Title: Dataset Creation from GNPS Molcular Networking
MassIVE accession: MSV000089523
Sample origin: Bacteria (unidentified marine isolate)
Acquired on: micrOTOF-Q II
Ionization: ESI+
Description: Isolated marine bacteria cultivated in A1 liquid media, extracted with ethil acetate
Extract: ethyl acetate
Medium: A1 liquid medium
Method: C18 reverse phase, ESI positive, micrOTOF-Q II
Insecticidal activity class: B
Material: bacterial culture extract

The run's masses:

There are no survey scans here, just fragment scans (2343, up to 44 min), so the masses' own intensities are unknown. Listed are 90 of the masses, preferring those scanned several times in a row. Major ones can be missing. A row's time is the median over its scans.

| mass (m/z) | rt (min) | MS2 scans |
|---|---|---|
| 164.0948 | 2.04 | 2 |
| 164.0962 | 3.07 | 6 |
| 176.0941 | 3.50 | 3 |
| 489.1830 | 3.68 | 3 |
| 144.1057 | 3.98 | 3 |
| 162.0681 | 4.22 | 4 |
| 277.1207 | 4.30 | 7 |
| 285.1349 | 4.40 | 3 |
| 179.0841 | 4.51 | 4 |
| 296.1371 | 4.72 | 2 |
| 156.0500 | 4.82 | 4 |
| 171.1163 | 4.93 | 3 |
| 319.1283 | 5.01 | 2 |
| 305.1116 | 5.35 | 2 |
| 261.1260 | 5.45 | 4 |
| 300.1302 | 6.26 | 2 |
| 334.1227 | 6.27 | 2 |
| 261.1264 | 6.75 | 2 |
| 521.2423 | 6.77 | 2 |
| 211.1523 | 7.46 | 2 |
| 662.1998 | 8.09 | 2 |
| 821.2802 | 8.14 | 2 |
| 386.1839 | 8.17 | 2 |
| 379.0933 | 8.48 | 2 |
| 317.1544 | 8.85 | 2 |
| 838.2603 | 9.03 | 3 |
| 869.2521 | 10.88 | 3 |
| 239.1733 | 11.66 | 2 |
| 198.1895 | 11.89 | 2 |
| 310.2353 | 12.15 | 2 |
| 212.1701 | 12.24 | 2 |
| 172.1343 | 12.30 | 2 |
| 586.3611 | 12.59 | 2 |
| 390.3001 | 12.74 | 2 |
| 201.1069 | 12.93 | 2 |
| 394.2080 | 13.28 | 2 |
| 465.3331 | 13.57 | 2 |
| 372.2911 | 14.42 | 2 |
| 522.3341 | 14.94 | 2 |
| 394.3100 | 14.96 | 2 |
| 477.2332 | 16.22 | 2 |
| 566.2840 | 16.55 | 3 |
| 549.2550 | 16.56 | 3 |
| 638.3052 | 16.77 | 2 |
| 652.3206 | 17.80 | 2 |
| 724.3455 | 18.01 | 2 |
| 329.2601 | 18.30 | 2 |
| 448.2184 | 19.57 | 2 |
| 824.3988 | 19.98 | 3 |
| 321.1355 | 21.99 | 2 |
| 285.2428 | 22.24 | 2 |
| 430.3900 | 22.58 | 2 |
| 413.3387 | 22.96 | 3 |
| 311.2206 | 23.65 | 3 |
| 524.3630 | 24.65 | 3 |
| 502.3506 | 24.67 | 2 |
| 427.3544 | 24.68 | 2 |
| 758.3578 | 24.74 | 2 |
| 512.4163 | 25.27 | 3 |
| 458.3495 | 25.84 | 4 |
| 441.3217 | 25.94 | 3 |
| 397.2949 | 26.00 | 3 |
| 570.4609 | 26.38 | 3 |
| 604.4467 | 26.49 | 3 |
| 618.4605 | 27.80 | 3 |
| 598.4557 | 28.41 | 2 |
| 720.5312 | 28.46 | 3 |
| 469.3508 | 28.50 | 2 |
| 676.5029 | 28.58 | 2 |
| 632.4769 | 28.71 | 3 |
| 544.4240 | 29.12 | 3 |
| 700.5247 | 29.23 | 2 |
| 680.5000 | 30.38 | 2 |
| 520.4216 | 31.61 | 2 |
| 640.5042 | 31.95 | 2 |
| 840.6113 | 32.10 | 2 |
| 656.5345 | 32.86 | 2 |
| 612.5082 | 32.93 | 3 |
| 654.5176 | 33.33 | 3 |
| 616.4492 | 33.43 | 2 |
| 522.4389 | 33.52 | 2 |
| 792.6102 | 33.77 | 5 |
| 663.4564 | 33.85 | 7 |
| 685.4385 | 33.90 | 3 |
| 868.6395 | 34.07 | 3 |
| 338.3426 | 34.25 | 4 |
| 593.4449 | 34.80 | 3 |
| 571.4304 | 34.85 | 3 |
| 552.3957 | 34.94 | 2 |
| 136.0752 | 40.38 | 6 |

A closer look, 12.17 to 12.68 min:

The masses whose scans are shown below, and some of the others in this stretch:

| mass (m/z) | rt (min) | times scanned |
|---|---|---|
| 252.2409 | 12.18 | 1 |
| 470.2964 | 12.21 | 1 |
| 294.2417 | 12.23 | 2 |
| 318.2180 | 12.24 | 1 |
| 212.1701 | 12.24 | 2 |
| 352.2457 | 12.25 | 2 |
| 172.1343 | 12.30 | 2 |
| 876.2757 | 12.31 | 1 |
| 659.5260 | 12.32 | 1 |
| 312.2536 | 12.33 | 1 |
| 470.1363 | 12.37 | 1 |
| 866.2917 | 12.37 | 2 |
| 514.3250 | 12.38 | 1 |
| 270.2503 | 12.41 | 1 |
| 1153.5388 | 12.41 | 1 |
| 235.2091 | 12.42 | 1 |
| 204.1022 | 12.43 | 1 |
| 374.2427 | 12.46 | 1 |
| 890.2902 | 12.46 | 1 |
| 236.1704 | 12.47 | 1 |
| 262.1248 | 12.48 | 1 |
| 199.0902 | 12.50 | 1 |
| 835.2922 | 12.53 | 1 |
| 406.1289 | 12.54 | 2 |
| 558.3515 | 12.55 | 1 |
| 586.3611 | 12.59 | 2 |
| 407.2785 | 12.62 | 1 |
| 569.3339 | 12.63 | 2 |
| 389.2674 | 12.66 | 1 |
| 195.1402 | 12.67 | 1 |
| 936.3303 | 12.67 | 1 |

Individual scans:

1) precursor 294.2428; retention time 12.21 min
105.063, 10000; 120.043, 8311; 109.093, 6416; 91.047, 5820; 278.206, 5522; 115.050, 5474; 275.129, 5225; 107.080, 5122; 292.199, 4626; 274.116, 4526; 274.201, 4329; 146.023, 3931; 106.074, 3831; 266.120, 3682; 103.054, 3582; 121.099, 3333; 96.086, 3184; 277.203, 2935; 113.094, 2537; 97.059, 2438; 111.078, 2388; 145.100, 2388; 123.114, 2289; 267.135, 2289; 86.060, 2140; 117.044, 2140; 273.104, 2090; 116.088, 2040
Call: Fragments with one fitting formula: 86.060 C4H8NO+.

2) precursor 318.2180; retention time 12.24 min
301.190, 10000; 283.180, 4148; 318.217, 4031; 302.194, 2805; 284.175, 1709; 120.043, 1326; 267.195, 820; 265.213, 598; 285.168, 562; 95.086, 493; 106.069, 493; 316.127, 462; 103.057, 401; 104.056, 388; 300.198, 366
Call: Formula only (level 4): C18H27N3O2, [M+H]+.
Peak formulas, by exact mass: m/z 318.217 precursor | m/z 301.190 C18H25N2O2+ (loss of NH3) | m/z 284.175 C17H22N3O+ | m/z 283.180 C18H23N2O+ (loss of H2O + NH3) | m/z 120.043 C7H6NO+ | m/z 95.086 C7H11+

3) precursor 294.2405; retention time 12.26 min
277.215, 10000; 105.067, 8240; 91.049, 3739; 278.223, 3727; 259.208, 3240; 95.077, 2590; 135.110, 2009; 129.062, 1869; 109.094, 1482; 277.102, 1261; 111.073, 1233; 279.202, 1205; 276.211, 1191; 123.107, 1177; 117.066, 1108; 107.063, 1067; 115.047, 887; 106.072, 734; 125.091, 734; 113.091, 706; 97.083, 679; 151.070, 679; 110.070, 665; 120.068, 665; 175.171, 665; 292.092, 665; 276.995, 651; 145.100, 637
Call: Tentative composition C18H32NO2+.

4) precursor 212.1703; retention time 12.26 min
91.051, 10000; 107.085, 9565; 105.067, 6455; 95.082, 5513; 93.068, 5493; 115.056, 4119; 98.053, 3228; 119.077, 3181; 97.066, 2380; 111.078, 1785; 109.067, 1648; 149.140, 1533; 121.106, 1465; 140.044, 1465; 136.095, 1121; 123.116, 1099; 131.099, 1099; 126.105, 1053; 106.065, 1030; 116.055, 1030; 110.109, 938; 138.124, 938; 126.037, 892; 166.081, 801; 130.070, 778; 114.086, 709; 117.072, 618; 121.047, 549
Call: Neutral losses: C3H9NO2 to 121.106. Fragments with one fitting formula: 149.140 C5H17N4O+.

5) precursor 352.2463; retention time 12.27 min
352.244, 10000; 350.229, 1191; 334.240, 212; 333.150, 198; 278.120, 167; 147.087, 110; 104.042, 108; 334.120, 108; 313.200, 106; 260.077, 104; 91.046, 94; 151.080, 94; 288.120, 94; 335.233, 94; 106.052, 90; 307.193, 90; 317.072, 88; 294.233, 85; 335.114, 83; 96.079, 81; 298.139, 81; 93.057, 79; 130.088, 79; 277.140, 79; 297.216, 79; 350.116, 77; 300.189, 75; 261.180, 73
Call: Tentative formulas, best first: C20H34NO4+ 0.65. Assuming C20H34NO4+: fragments: 334.240 C20H32NO3+, 96.079 C6H10N+.

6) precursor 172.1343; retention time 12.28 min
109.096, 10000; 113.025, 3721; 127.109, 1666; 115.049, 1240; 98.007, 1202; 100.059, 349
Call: Tentative composition C9H18NO2+. A better scan would help confirm this. Some main peaks are unassigned, so the spectrum may be mixed.

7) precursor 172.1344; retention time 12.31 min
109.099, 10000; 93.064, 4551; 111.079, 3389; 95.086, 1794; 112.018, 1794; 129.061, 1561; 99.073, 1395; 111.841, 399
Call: Tentative composition C9H18NO2+. Confidence 0.73.
Peak formulas, by exact mass: m/z 111.079 C7H11O+ (loss of C2H7NO) | m/z 109.099 C8H13+ (loss of CH5NO2) | m/z 95.086 C7H11+ (loss of C2H7NO2)

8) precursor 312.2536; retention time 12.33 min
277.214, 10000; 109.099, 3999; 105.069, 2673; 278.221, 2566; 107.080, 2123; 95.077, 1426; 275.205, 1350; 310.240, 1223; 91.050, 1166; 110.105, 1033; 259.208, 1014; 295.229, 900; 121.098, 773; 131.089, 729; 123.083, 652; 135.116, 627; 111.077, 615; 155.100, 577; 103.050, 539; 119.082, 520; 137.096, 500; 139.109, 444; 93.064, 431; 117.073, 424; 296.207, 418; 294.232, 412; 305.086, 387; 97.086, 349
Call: Ion formula C18H34NO3+; adduct and structure open. Confidence 0.98.
Peak formulas, by exact mass: m/z 295.229 C18H31O3+ (loss of NH3) | m/z 277.214 C18H29O2+ (loss of H2O + NH3) | m/z 137.096 C9H13O+ | m/z 135.116 C10H15+ | m/z 109.099 C8H13+ | m/z 105.069 C8H9+

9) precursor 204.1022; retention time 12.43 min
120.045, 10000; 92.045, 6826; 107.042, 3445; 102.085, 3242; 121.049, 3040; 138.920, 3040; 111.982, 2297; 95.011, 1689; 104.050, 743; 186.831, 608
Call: Tentative composition C12H14NO2+. Some main peaks are unassigned, so the spectrum may be mixed.

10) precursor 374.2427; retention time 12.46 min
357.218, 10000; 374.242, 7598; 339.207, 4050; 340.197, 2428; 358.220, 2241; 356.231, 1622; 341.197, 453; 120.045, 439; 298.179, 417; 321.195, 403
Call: Neutral losses: H2O to 356.231. Tentative formulas, best first: C21H32N3O3+ 0.70. Top candidate: [M+H]+ of C21H31N3O3. Assuming C21H32N3O3+: fragment formulas: 357.218 C21H29N2O3+, 356.231 C21H30N3O2+, 340.197 C20H26N3O2+, 339.207 C21H27N2O2+, 321.195 C21H25N2O+, 298.179 C19H24NO2+, 120.045 C7H6NO+.

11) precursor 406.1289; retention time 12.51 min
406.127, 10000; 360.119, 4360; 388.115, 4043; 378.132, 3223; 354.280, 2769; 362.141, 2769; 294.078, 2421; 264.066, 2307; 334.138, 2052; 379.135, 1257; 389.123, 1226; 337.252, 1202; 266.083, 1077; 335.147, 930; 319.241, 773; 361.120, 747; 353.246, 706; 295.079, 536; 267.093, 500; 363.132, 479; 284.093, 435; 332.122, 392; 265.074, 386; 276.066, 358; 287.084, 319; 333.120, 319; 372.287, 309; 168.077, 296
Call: Tentative composition C23H20NO6+. Confidence 0.52.
Peak formulas, by exact mass: m/z 406.127 precursor | m/z 388.115 C23H18NO5+ (loss of H2O) | m/z 378.132 C22H20NO5+ (loss of CO) | m/z 362.141 C22H20NO4+ (loss of CO2) | m/z 360.119 C22H18NO4+ (loss of CH2O2) | m/z 294.078 C17H12NO4+ | m/z 284.093 C16H14NO4+ | m/z 276.066 C17H10NO3+ | m/z 264.066 C16H10NO3+

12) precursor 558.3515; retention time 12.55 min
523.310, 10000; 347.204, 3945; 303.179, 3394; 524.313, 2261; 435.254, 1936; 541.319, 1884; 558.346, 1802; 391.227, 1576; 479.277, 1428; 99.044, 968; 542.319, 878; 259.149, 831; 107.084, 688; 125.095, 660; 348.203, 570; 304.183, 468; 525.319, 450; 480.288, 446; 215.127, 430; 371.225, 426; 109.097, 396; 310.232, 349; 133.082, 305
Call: Neutral losses: NH3 to 541.319, H2O + NH3 to 523.310. Tentative formulas, best first: C27H54NNaO7P+ 0.27.

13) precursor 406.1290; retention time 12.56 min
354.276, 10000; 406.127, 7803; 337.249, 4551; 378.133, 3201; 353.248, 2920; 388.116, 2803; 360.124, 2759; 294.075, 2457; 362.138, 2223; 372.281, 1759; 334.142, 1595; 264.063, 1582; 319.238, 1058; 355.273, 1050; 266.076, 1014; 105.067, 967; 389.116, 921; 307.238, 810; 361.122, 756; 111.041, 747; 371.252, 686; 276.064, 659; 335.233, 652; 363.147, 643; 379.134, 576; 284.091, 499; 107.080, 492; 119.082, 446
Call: Neutral losses: H2O to 388.116, CO to 378.133, CO2 to 362.138, CH2O2 to 360.124.

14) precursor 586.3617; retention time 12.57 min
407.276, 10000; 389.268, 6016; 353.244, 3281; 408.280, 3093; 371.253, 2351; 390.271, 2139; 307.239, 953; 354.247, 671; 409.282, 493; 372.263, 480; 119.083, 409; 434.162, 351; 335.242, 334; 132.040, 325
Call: Tentative composition C30H52NO10+. Confidence 0.51.
Peak formulas, by exact mass: m/z 407.276 C24H39O5+ | m/z 389.268 C24H37O4+ | m/z 307.239 C23H31+

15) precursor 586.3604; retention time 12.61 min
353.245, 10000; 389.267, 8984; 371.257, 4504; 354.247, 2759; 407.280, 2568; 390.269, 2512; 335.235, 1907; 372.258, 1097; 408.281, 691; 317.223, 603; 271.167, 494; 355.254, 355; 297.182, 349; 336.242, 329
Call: Tentative composition C30H52NO10+.

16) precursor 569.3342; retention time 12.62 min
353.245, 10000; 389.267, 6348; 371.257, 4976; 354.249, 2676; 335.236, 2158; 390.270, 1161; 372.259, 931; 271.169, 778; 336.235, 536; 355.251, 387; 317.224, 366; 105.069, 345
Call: Likely formula C30H48O10 ([M+H]+, ion C30H49O10+).

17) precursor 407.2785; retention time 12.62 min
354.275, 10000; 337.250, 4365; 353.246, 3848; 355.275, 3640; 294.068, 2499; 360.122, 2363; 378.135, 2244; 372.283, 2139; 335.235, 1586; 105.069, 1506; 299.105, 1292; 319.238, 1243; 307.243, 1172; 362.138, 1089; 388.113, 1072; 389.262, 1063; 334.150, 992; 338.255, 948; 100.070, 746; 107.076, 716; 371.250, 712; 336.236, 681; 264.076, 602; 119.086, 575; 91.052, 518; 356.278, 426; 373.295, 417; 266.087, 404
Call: Tentative composition C24H39O5+.

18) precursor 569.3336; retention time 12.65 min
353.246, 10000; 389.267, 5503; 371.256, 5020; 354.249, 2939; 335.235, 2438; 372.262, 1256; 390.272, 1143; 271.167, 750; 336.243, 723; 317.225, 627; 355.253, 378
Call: Likely formula C30H48O10 ([M+H]+, ion C30H49O10+). Some main peaks are unassigned, so the spectrum may be mixed.

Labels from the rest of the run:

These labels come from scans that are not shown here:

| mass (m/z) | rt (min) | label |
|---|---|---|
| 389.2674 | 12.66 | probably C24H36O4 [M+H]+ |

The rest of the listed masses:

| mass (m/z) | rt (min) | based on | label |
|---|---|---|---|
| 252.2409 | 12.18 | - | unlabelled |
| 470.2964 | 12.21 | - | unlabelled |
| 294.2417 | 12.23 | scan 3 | tentatively C18H32NO2+ |
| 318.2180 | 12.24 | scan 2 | probably C18H27N3O2 [M+H]+ |
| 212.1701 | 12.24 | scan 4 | unlabelled |
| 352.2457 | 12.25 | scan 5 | unlabelled |
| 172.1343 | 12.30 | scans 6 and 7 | tentatively C9H18NO2+ (the spectrum may be mixed) |
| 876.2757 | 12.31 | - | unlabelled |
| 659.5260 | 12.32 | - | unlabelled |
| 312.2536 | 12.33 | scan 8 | C18H34NO3+ |
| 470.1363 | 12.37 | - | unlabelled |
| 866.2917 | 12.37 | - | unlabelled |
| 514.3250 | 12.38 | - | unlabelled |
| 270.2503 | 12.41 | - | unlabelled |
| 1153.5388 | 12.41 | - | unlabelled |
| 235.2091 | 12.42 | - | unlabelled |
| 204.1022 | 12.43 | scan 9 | tentatively C12H14NO2+ (the spectrum may be mixed) |
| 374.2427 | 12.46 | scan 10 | unlabelled |
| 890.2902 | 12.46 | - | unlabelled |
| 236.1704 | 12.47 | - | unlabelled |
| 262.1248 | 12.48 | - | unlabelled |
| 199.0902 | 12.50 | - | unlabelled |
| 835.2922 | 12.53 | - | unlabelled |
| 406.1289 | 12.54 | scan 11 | tentatively C23H20NO6+ |
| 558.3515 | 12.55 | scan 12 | unlabelled |
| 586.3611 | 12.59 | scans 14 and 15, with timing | probably [M+NH4]+ of the molecule that gives 569.3339 (C30H48O10) |
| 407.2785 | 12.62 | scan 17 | tentatively C24H39O5+ |
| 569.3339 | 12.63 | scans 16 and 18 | probably C30H48O10 [M+H]+ |
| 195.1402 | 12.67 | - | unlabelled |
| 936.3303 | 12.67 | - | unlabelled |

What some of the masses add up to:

- At 12.63 min, 2 masses probably come from one molecule, C30H48O10: 569.3339 [M+H]+ and 586.3611 [M+NH4]+.